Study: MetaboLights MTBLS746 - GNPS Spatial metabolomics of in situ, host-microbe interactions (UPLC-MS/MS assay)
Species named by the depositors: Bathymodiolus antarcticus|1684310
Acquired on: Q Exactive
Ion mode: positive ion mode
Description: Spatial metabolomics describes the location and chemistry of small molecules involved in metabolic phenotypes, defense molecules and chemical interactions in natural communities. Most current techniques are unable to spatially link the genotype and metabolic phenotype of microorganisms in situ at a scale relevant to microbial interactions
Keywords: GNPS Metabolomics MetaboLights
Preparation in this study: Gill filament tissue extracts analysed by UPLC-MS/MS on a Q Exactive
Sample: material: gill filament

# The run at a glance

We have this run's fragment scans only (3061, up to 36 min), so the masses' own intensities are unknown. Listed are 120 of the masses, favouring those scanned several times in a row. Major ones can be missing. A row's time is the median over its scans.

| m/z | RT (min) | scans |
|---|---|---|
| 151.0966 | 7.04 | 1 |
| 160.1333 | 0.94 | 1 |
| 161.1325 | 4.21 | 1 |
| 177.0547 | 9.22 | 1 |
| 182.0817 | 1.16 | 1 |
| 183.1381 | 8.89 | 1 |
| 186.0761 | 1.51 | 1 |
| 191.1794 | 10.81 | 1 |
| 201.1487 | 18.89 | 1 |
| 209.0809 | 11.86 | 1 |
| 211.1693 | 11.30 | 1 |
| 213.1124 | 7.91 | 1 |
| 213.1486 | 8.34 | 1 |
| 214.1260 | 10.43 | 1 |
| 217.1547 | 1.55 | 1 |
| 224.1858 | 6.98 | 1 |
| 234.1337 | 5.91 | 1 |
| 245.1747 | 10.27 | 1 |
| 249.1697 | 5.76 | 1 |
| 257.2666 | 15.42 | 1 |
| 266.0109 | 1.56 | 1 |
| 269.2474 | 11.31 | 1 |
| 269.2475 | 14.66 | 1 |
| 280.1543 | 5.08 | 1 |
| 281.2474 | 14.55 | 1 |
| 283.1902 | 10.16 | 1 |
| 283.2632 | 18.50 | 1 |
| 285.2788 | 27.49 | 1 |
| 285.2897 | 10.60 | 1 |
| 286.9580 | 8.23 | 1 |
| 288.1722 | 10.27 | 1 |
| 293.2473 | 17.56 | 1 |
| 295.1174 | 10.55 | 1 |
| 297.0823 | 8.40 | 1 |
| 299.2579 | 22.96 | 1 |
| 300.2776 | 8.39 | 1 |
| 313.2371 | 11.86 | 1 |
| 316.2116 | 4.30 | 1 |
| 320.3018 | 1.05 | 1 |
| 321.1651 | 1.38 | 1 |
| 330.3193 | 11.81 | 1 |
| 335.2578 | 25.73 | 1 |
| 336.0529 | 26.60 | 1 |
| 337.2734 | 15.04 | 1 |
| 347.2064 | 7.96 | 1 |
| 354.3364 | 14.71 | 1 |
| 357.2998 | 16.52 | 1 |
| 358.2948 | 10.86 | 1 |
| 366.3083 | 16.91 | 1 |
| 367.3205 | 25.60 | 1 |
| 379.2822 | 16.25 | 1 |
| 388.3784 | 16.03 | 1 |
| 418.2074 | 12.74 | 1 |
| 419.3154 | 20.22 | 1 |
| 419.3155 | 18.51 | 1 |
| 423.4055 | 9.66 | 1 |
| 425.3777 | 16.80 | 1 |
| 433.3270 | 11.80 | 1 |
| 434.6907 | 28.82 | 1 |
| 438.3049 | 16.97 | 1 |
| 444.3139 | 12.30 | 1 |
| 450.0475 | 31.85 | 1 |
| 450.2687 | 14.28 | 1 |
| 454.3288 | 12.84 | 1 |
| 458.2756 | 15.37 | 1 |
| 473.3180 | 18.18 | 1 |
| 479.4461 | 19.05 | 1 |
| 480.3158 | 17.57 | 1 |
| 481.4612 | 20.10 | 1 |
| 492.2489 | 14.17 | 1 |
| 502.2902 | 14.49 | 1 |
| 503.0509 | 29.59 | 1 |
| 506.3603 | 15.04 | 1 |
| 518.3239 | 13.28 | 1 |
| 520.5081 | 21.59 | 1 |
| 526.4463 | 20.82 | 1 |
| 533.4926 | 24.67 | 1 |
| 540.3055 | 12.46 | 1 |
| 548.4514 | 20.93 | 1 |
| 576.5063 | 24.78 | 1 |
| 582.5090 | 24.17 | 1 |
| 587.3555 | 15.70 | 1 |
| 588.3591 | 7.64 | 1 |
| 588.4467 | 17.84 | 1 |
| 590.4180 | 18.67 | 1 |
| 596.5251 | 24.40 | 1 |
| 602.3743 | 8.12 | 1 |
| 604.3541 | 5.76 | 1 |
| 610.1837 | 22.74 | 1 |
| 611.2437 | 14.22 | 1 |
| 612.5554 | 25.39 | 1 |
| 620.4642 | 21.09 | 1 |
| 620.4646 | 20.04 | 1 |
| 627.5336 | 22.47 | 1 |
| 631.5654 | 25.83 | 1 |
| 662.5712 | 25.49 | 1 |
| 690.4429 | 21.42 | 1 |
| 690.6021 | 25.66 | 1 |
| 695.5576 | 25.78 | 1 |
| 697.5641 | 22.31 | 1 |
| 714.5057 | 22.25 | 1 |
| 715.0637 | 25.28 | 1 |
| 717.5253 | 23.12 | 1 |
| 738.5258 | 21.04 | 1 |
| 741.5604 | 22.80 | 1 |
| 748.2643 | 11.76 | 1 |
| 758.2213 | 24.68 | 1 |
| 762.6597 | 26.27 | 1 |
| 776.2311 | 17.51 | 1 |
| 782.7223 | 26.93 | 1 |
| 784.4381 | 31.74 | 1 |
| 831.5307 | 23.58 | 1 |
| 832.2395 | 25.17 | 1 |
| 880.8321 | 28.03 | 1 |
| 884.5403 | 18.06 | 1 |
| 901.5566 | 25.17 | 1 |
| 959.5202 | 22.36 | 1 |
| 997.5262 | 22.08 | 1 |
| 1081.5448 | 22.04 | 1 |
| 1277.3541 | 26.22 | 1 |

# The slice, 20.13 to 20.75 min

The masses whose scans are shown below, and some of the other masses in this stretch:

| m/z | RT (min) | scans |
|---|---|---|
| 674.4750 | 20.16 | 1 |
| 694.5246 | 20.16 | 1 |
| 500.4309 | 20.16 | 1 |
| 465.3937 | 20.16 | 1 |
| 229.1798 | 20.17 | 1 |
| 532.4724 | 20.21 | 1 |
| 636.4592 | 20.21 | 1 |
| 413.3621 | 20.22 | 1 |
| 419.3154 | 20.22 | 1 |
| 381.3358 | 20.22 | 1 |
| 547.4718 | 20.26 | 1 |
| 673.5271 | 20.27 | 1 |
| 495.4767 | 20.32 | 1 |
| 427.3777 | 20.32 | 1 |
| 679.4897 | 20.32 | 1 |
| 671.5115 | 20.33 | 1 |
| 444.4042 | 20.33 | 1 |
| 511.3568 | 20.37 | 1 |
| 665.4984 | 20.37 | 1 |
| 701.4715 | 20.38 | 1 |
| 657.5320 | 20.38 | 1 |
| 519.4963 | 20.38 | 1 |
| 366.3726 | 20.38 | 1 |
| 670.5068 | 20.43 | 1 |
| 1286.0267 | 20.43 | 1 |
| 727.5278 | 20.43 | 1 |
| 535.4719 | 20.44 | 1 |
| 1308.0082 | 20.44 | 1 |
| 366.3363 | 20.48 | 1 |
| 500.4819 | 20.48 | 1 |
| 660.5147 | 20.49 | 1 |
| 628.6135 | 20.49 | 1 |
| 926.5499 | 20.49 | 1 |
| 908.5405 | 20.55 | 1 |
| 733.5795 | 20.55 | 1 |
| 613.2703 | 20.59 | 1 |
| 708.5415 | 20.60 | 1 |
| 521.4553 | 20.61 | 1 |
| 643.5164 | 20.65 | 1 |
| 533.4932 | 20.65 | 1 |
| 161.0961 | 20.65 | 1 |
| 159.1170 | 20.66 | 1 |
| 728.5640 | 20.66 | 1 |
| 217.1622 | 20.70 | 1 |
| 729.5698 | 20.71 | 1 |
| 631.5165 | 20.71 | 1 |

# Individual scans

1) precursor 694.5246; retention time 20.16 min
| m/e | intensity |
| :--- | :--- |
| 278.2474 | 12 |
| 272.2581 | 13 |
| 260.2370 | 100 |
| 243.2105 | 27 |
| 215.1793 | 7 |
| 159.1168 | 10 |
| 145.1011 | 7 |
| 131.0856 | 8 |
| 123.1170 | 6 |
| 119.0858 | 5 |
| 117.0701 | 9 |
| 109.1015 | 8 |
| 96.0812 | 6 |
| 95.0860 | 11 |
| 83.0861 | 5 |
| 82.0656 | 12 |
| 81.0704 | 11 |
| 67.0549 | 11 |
The ion is C40H72NO8+.

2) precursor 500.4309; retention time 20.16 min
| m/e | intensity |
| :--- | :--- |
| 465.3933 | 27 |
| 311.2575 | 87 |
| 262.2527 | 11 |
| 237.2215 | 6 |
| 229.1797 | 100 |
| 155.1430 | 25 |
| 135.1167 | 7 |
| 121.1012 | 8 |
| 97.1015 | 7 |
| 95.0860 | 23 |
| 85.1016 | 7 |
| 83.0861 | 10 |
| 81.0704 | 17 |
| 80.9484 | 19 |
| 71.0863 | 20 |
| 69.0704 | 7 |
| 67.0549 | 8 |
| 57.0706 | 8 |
DG 10:0_16:1, C29H54O5, [M+NH4]+; diacylglycerol by its class-specific fragments.
Peak assignments:
  m/z 57.0706 C4H9+
  m/z 67.0549 C5H7+
  m/z 69.0704 C5H9+
  m/z 71.0863 C5H11+
  m/z 81.0704 C6H9+
  m/z 83.0861 C6H11+
  m/z 85.1016 C6H13+
  m/z 95.0860 C7H11+
  m/z 97.1015 C7H13+
  m/z 121.1012 C9H13+
  m/z 135.1167 C10H15+
  m/z 155.1430 C10H19O+
  m/z 229.1797 C13H25O3+
  m/z 237.2215 C16H29O+
  m/z 262.2527 C18H32N+

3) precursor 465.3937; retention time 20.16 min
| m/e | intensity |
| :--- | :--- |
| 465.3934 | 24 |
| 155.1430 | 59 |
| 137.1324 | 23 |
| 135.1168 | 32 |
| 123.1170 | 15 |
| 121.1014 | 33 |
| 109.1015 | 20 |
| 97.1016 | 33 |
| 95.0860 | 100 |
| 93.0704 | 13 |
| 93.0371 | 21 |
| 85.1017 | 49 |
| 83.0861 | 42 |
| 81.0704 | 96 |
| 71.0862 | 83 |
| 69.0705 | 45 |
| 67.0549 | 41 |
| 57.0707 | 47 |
Appears at about the same time as scan 2, and the two masses fit one molecule, C29H54O5, as [M+NH4]+ there and [M+H-H2O]+ here. So this ion is probably C29H53O4+.
Peak assignments:
  m/z 57.0707 C4H9+
  m/z 67.0549 C5H7+
  m/z 69.0705 C5H9+
  m/z 71.0862 C5H11+
  m/z 81.0704 C6H9+
  m/z 83.0861 C6H11+
  m/z 85.1017 C6H13+
  m/z 93.0704 C7H9+
  m/z 95.0860 C7H11+
  m/z 97.1016 C7H13+
  m/z 109.1015 C8H13+
  m/z 121.1014 C9H13+
  m/z 123.1170 C9H15+
  m/z 135.1168 C10H15+
  m/z 137.1324 C10H17+
  m/z 155.1430 C10H19O+
  m/z 465.3934 C29H53O4+ (precursor)

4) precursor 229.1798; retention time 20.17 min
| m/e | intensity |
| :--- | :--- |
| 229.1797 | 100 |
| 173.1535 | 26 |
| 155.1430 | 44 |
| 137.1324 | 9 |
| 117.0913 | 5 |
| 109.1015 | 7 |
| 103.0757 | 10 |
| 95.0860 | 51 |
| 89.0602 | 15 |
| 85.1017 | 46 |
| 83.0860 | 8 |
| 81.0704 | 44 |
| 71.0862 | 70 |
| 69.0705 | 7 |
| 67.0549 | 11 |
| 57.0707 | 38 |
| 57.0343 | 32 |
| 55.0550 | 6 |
The ion is C13H25O3+. Confidence 1.00. Likely class: Glycerolipids.
Peak assignments:
  m/z 55.0550 C4H7+
  m/z 57.0343 C3H5O+
  m/z 57.0707 C4H9+
  m/z 67.0549 C5H7+
  m/z 69.0705 C5H9+
  m/z 71.0862 C5H11+
  m/z 81.0704 C6H9+
  m/z 83.0860 C6H11+
  m/z 85.1017 C6H13+
  m/z 95.0860 C7H11+
  m/z 103.0757 C5H11O2+
  m/z 109.1015 C8H13+
  m/z 117.0913 C6H13O2+
  m/z 137.1324 C10H17+ (loss of C3H8O3)
  m/z 155.1430 C10H19O+ (loss of C3H6O2)
  m/z 173.1535 C10H21O2+ (loss of C3H4O)
  m/z 229.1797 C13H25O3+ (precursor)

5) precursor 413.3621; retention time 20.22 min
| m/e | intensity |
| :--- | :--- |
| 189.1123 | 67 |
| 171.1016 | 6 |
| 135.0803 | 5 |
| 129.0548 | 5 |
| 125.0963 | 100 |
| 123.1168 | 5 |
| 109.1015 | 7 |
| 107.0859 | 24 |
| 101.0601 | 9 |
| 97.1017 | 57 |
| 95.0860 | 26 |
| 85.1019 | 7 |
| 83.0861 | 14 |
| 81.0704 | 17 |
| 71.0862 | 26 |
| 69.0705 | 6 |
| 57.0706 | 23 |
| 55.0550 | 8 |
C25H49O4+; most likely C25H48O4 as [M+H]+. No structure assigned. Confidence 0.99. Likely class: Fatty Acyls.
Possible structures for C25H48O4 [M+H]+ (probability):
  CCCCCCCCCCCCCCCCOC(=O)CCCCCCCC(=O)O (in silico): 6%
  9-(14-methylpentadecoxy)-9-oxononanoic acid, CC(C)CCCCCCCCCCCCCOC(=O)CCCCCCCC(=O)O: 5%
  dioctyl nonanedioate, CCCCCCCCOC(=O)CCCCCCCC(=O)OCCCCCCCC: 4%
  9-(2-hexyldecoxy)-9-oxononanoic acid, CCCCCCCCC(CCCCCC)COC(=O)CCCCCCCC(=O)O: 4%
  Bis(2-ethylhexyl) nonanedioate, CCCCC(CC)COC(=O)CCCCCCCC(=O)OCC(CC)CCCC: 3%
  other: 78%
Peak assignments:
  m/z 55.0550 C4H7+
  m/z 57.0706 C4H9+
  m/z 69.0705 C5H9+
  m/z 71.0862 C5H11+
  m/z 81.0704 C6H9+
  m/z 83.0861 C6H11+
  m/z 85.1019 C6H13+
  m/z 95.0860 C7H11+
  m/z 97.1017 C7H13+
  m/z 101.0601 C5H9O2+
  m/z 107.0859 C8H11+
  m/z 109.1015 C8H13+
  m/z 123.1168 C9H15+
  m/z 125.0963 C8H13O+
  m/z 129.0548 C6H9O3+
  m/z 135.0803 C9H11O+
  m/z 171.1016 C9H15O3+
  m/z 189.1123 C9H17O4+

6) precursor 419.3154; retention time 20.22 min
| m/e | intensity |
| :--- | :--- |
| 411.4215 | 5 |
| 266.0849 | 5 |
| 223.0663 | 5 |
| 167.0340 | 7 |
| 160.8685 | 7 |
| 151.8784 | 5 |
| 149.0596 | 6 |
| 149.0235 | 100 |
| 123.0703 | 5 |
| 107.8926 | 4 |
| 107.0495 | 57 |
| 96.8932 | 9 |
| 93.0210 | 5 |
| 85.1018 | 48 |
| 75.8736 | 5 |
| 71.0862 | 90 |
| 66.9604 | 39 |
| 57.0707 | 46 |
C26H43O4+; most likely C26H42O4 as [M+H]+. No structure assigned. Confidence 0.94.
Peak assignments:
  m/z 57.0707 C4H9+
  m/z 71.0862 C5H11+
  m/z 85.1018 C6H13+
  m/z 107.0495 C7H7O+
  m/z 149.0235 C8H5O3+
  m/z 149.0596 C9H9O2+
  m/z 167.0340 C8H7O4+

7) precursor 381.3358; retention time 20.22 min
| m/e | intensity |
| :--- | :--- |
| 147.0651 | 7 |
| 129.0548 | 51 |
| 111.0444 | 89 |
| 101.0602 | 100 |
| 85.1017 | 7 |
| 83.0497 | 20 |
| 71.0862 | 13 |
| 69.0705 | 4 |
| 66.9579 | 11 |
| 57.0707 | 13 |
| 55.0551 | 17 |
Best ion formula, uncertain: C24H45O3+. Confidence 0.60.
Peak assignments:
  m/z 55.0551 C4H7+
  m/z 57.0707 C4H9+
  m/z 69.0705 C5H9+
  m/z 71.0862 C5H11+
  m/z 83.0497 C5H7O+
  m/z 85.1017 C6H13+
  m/z 101.0602 C5H9O2+
  m/z 111.0444 C6H7O2+
  m/z 129.0548 C6H9O3+

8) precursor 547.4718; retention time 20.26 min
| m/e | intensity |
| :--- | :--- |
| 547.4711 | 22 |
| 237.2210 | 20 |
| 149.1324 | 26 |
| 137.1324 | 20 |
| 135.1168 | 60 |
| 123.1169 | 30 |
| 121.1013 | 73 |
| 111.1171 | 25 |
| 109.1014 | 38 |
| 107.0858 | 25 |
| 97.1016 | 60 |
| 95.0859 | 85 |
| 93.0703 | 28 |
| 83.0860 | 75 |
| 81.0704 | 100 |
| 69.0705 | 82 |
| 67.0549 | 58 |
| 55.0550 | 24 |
The ion is C35H63O4+. Confidence 0.99. Likely class: Glycerolipids.
Peak assignments:
  m/z 55.0550 C4H7+
  m/z 67.0549 C5H7+
  m/z 69.0705 C5H9+
  m/z 81.0704 C6H9+
  m/z 83.0860 C6H11+
  m/z 93.0703 C7H9+
  m/z 95.0859 C7H11+
  m/z 97.1016 C7H13+
  m/z 107.0858 C8H11+
  m/z 109.1014 C8H13+
  m/z 111.1171 C8H15+
  m/z 121.1013 C9H13+
  m/z 123.1169 C9H15+
  m/z 135.1168 C10H15+
  m/z 137.1324 C10H17+
  m/z 149.1324 C11H17+
  m/z 237.2210 C16H29O+
  m/z 547.4711 C35H63O4+ (precursor)

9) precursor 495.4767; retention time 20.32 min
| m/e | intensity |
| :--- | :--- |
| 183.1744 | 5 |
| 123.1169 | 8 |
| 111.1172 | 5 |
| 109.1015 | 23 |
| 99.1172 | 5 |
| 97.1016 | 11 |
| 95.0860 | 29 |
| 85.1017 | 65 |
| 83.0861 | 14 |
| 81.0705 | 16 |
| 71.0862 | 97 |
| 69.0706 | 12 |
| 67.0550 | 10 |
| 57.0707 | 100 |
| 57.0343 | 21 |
By mass alone: 123.1169 C9H15+, 111.1172 C8H15+, 109.1015 C8H13+, 99.1172 C7H15+, 97.1016 C7H13+, 95.0860 C7H11+, 85.1017 C6H13+, 83.0861 C6H11+, 81.0705 C6H9+, 71.0862 C5H11+, 69.0706 C5H9+, 67.0550 C5H7+.

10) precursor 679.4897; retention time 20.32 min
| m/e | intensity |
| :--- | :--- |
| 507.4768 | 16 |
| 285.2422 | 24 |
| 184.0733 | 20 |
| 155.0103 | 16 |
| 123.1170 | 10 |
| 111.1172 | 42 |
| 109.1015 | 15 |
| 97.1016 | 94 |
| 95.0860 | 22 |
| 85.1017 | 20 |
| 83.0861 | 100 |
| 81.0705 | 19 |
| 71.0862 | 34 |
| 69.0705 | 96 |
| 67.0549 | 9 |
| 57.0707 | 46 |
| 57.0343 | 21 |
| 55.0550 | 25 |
Best ion formula, uncertain: C36H72O9P+.
Peak assignments:
  m/z 55.0550 C4H7+
  m/z 57.0343 C3H5O+
  m/z 57.0707 C4H9+
  m/z 67.0549 C5H7+
  m/z 69.0705 C5H9+
  m/z 71.0862 C5H11+
  m/z 81.0705 C6H9+
  m/z 83.0861 C6H11+
  m/z 85.1017 C6H13+
  m/z 95.0860 C7H11+
  m/z 97.1016 C7H13+
  m/z 109.1015 C8H13+
  m/z 111.1172 C8H15+
  m/z 123.1170 C9H15+
  m/z 155.0103 C3H8O5P+
  m/z 507.4768 C33H63O3+

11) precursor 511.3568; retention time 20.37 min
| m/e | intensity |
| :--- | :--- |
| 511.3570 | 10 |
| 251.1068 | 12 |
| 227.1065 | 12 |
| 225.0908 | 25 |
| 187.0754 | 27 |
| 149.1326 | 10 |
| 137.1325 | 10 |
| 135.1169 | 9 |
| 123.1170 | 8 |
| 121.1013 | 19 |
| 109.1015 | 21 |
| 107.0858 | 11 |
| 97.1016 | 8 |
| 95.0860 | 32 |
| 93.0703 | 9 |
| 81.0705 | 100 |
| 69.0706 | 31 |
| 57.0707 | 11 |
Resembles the [M+H-H2O]+ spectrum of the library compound (CC(=O)c1ccc(C#CC2(O)CCC3(C)C(CCC4C3CCC3(C)C(C(C)=O)CCC43)C2)cc1, m/z 443.2945); the precursor differs by +C5H8. That gives C36H47O2+. The formula is firmer than the structure.
Peak assignments:
  m/z 69.0706 C5H9+
  m/z 81.0705 C6H9+
  m/z 93.0703 C7H9+
  m/z 95.0860 C7H11+
  m/z 107.0858 C8H11+
  m/z 109.1015 C8H13+
  m/z 121.1013 C9H13+
  m/z 123.1170 C9H15+
  m/z 135.1169 C10H15+
  m/z 137.1325 C10H17+
  m/z 149.1326 C11H17+
  m/z 187.0754 C12H11O2+
  m/z 225.0908 C15H13O2+
  m/z 227.1065 C15H15O2+
  m/z 251.1068 C17H15O2+
  m/z 511.3570 C36H47O2+ (precursor)

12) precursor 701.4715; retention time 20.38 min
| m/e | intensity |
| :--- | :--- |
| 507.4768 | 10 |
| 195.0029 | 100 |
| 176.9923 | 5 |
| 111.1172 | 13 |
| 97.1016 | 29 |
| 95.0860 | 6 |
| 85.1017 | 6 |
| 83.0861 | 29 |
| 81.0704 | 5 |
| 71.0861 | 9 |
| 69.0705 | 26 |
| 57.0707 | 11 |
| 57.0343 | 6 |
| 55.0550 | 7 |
Best ion formula, uncertain: C36H71NaO9P+.
Peak assignments:
  m/z 55.0550 C4H7+
  m/z 57.0343 C3H5O+
  m/z 57.0707 C4H9+
  m/z 69.0705 C5H9+
  m/z 71.0861 C5H11+
  m/z 81.0704 C6H9+
  m/z 83.0861 C6H11+
  m/z 85.1017 C6H13+
  m/z 95.0860 C7H11+
  m/z 97.1016 C7H13+
  m/z 111.1172 C8H15+
  m/z 176.9923 C3H7NaO5P+
  m/z 195.0029 C3H9NaO6P+

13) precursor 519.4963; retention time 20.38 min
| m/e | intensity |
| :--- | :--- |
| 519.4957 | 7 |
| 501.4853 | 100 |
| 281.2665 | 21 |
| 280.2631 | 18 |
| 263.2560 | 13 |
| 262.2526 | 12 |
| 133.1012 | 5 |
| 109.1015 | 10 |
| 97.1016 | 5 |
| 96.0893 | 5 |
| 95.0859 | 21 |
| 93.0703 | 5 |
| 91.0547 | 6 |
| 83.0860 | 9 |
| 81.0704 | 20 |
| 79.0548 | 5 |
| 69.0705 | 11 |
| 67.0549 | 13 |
Best ion formula, uncertain: C34H64NO2+. The selected precursor is its M+1 isotope peak.

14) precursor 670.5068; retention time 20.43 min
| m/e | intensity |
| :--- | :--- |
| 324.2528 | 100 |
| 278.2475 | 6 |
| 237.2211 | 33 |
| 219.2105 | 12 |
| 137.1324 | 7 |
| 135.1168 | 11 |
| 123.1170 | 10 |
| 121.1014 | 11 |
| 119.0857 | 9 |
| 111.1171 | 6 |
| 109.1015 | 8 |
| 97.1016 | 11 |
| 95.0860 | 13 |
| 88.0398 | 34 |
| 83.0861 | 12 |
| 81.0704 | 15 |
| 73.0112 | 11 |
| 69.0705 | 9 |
By mass alone: 137.1324 C10H17+, 135.1168 C10H15+, 123.1170 C9H15+, 121.1014 C9H13+, 119.0857 C9H11+, 111.1171 C8H15+, 109.1015 C8H13+, 97.1016 C7H13+, 95.0860 C7H11+, 88.0398 C3H6NO2+, 83.0861 C6H11+, 81.0704 C6H9+, 69.0705 C5H9+.

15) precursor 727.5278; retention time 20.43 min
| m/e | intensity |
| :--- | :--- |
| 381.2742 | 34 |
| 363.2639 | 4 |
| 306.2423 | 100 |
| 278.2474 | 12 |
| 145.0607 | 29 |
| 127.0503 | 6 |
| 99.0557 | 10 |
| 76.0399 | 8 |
By mass alone: 145.0607 C5H9N2O3+, 127.0503 C5H7N2O2+, 99.0557 C4H7N2O+, 76.0399 C2H6NO2+.

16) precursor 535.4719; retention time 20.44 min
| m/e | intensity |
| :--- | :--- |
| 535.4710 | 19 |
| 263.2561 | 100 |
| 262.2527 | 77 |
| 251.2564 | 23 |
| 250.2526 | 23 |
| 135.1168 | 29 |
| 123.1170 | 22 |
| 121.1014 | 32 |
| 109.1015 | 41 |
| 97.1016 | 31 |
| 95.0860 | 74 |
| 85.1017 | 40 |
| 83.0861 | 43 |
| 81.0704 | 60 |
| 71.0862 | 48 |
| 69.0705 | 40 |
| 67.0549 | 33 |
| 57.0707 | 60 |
By mass alone: 135.1168 C10H15+, 123.1170 C9H15+, 121.1014 C9H13+, 109.1015 C8H13+, 97.1016 C7H13+, 95.0860 C7H11+, 85.1017 C6H13+, 83.0861 C6H11+, 81.0704 C6H9+, 71.0862 C5H11+, 69.0705 C5H9+, 67.0549 C5H7+.

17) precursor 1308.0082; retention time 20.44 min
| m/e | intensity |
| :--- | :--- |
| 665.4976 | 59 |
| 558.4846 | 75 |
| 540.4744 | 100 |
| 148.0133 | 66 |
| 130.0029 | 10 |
Best ion formula, uncertain: C72H142N4NaO10P2+. Another ion of the same compound would help confirm this. Much of the strong signal is not assigned to this ion.

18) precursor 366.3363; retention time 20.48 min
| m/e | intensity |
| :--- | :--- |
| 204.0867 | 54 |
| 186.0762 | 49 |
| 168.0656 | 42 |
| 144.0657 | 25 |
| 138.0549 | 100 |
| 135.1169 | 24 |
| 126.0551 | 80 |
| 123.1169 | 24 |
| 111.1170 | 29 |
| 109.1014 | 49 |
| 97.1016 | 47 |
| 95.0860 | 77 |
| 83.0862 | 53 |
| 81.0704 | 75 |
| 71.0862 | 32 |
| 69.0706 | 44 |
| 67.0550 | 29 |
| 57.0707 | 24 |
Best ion formula, uncertain: C23H44NO2+. Confidence 0.70.
Peak assignments:
  m/z 57.0707 C4H9+
  m/z 67.0550 C5H7+
  m/z 69.0706 C5H9+
  m/z 71.0862 C5H11+
  m/z 81.0704 C6H9+
  m/z 83.0862 C6H11+
  m/z 95.0860 C7H11+
  m/z 97.1016 C7H13+
  m/z 109.1014 C8H13+
  m/z 111.1170 C8H15+
  m/z 123.1169 C9H15+
  m/z 135.1169 C10H15+

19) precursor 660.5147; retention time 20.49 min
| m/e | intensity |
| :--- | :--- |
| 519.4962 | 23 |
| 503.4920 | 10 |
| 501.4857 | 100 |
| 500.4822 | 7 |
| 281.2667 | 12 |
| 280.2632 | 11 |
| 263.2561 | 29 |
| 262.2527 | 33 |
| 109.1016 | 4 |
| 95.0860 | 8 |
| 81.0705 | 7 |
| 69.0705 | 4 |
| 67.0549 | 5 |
Precursor loses C2H8NO4P to 519.4962. By mass alone: 95.0860 C7H11+, 81.0705 C6H9+.

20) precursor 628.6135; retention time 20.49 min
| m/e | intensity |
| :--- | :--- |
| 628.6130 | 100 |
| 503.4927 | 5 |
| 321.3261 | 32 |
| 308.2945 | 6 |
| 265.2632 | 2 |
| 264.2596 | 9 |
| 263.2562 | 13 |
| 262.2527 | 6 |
Best ion formula, uncertain: C41H78N3O+.

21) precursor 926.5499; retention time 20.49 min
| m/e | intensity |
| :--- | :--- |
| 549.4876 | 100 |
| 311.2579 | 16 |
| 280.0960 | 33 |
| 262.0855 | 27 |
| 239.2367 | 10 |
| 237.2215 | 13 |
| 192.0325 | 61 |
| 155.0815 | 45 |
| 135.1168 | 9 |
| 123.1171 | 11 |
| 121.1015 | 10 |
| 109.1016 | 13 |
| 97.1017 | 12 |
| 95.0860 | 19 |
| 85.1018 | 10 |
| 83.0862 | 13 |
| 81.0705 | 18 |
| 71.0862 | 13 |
By mass alone: 135.1168 C10H15+, 123.1171 C9H15+, 121.1015 C9H13+, 109.1016 C8H13+, 97.1017 C7H13+, 95.0860 C7H11+, 85.1018 C6H13+, 83.0862 C6H11+, 81.0705 C6H9+, 71.0862 C5H11+.

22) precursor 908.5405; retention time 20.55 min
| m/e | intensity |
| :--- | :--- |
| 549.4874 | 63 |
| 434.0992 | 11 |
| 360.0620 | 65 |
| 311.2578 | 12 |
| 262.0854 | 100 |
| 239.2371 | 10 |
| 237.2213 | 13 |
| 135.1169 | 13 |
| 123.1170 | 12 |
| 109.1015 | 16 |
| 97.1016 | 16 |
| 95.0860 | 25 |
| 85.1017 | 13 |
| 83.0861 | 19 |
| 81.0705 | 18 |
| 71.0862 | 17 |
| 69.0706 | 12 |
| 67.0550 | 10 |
By mass alone: 135.1169 C10H15+, 123.1170 C9H15+, 109.1015 C8H13+, 97.1016 C7H13+, 95.0860 C7H11+, 85.1017 C6H13+, 83.0861 C6H11+, 81.0705 C6H9+, 71.0862 C5H11+, 69.0706 C5H9+, 67.0550 C5H7+.

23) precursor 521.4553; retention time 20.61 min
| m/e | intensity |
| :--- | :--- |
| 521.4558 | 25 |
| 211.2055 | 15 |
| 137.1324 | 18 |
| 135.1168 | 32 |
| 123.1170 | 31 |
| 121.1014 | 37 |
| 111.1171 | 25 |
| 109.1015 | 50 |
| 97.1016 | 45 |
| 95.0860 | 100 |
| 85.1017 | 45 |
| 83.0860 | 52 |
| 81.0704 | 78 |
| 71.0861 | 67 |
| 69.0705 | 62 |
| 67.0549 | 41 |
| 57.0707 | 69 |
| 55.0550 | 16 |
C33H61O4+; most likely C33H62O5 as [M+H-H2O]+. No structure assigned. Confidence 0.93. Likely class: Glycerolipids.
Peak assignments:
  m/z 55.0550 C4H7+
  m/z 57.0707 C4H9+
  m/z 67.0549 C5H7+
  m/z 69.0705 C5H9+
  m/z 71.0861 C5H11+
  m/z 81.0704 C6H9+
  m/z 83.0860 C6H11+
  m/z 85.1017 C6H13+
  m/z 95.0860 C7H11+
  m/z 97.1016 C7H13+
  m/z 109.1015 C8H13+
  m/z 111.1171 C8H15+
  m/z 121.1014 C9H13+
  m/z 123.1170 C9H15+
  m/z 135.1168 C10H15+
  m/z 137.1324 C10H17+
  m/z 211.2055 C14H27O+
  m/z 521.4558 C33H61O4+ (precursor)

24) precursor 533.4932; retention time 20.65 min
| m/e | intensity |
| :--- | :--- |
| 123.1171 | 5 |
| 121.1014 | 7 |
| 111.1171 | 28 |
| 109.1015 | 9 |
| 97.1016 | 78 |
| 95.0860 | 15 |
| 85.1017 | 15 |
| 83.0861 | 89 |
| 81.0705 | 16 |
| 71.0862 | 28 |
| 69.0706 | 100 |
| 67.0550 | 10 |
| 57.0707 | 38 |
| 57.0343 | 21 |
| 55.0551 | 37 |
Candidate ion formulas, none certain: C35H65O3+, score 0.72. Top candidate: [M+H]+ of C35H64O3. Under C35H65O3+: fragments: 123.1171 C9H15+, 121.1014 C9H13+, 111.1171 C8H15+, 109.1015 C8H13+, 97.1016 C7H13+, 95.0860 C7H11+, 85.1017 C6H13+, 83.0861 C6H11+, 81.0705 C6H9+, 71.0862 C5H11+, 69.0706 C5H9+, 67.0550 C5H7+, 57.0707 C4H9+, 57.0343 C3H5O+, 55.0551 C4H7+.

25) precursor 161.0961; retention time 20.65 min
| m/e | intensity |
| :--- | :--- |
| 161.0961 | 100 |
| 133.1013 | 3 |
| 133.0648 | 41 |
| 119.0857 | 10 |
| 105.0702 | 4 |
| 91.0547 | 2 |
The ion is C11H13O+. Confidence 1.00.
Peak assignments:
  m/z 91.0547 C7H7+ (loss of C4H6O)
  m/z 105.0702 C8H9+ (loss of C3H4O)
  m/z 119.0857 C9H11+ (loss of C2H2O)
  m/z 133.0648 C9H9O+ (loss of C2H4)
  m/z 133.1013 C10H13+ (loss of CO)
  m/z 161.0961 C11H13O+ (precursor)

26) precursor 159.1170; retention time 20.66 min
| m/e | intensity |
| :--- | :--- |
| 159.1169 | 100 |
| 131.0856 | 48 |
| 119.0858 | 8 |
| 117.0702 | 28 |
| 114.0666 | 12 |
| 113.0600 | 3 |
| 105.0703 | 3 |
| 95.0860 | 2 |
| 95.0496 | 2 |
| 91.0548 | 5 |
The ion is C12H15+. Confidence 0.97.
Peak assignments:
  m/z 91.0548 C7H7+ (loss of C5H8)
  m/z 95.0860 C7H11+ (loss of C5H4)
  m/z 105.0703 C8H9+ (loss of C4H6)
  m/z 117.0702 C9H9+ (loss of C3H6)
  m/z 119.0858 C9H11+ (loss of C3H4)
  m/z 131.0856 C10H11+ (loss of C2H4)
  m/z 159.1169 C12H15+ (precursor)

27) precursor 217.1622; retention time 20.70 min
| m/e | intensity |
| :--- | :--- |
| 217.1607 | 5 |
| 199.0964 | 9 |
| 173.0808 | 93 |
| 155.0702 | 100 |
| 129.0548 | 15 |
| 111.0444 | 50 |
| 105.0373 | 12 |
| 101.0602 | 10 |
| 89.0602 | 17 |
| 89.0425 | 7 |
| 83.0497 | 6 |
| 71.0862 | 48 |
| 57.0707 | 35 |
By mass alone: 71.0862 C5H11+.

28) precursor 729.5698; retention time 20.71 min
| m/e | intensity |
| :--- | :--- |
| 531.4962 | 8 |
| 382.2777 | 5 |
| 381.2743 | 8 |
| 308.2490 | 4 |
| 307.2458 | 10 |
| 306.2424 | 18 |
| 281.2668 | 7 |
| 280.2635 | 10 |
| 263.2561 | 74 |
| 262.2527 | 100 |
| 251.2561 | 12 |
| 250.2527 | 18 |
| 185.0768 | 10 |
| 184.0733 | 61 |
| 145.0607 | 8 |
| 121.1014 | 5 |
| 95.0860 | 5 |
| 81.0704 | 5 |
By mass alone: 145.0607 C5H9N2O3+, 81.0704 C6H9+.

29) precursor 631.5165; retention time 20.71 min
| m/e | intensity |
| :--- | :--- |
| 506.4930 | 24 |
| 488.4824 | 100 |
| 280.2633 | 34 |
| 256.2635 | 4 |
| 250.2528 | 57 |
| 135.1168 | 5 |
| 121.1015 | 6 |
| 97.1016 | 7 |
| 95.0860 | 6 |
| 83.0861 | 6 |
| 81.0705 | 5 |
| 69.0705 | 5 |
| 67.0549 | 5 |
By mass alone: 121.1015 C9H13+, 97.1016 C7H13+, 95.0860 C7H11+, 83.0861 C6H11+, 81.0705 C6H9+, 69.0705 C5H9+, 67.0549 C5H7+.

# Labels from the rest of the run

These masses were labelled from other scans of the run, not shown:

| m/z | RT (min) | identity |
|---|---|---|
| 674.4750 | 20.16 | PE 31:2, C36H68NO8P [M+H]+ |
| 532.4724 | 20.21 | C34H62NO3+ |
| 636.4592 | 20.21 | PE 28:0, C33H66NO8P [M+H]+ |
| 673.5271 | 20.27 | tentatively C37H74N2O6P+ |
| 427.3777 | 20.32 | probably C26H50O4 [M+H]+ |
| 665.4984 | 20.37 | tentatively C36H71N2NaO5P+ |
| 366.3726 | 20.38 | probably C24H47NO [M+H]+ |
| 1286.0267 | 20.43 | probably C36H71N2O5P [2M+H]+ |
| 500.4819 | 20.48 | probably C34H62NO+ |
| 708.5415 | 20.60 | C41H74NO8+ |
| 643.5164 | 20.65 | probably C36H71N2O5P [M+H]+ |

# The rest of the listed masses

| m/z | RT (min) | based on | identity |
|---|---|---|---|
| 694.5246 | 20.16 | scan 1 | probably C40H72NO8+ |
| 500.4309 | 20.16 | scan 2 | DG 10:0_16:1, C29H54O5 [M+NH4]+ |
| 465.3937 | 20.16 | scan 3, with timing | probably [M+H-H2O]+ of the molecule that gives 500.4309 (DG 10:0_16:1) |
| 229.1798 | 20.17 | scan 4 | C13H25O3+ |
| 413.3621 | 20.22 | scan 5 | probably C25H48O4 [M+H]+ |
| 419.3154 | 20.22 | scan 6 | probably C26H42O4 [M+H]+ |
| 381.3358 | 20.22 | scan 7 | tentatively C24H45O3+ |
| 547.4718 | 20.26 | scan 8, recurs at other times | C35H63O4+ (perhaps background, or a peak's tail) |
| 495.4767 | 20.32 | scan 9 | unknown |
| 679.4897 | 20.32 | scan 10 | tentatively C36H72O9P+ |
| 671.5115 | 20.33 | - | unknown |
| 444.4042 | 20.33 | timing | probably [M+NH4]+ of the molecule that gives 427.3777 (C26H50O4) |
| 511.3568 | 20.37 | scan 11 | C36H47O2+ |
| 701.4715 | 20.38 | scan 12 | tentatively C36H71NaO9P+ |
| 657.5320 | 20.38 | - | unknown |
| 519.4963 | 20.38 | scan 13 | perhaps an isotope peak of C34H64NO2+ |
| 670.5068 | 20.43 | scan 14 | unknown |
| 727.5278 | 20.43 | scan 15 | unknown |
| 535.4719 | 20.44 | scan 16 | unknown |
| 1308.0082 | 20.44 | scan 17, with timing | probably [2M+Na]+ of the molecule that gives 1286.0267 (C36H71N2O5P) |
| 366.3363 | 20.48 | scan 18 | tentatively C23H44NO2+ |
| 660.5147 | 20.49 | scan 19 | unknown |
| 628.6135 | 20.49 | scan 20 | tentatively C41H78N3O+ |
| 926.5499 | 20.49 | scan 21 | unknown |
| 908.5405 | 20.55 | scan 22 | unknown |
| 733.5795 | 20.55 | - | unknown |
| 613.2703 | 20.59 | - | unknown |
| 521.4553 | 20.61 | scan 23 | probably C33H62O5 [M+H-H2O]+ |
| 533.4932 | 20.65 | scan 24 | unknown |
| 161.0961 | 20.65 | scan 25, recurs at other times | C11H13O+ (perhaps background, or a peak's tail) |
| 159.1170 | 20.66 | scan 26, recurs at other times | C12H15+ (perhaps background, or a peak's tail) |
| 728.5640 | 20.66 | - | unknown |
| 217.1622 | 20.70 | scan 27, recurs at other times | unknown (perhaps background, or a peak's tail) |
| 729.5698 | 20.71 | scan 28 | unknown |
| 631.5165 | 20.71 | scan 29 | unknown |

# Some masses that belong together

- At 20.16 min, 2 masses probably come from one molecule, DG 10:0_16:1 (C29H54O5): 500.4309 [M+NH4]+ and 465.3937 [M+H-H2O]+.
- At 20.32 min, 2 masses probably come from one molecule, C26H50O4: 427.3777 [M+H]+ and 444.4042 [M+NH4]+.
- At 20.43 min, 2 masses probably come from one molecule, C36H71N2O5P: 1286.0267 [2M+H]+ and 1308.0082 [2M+Na]+.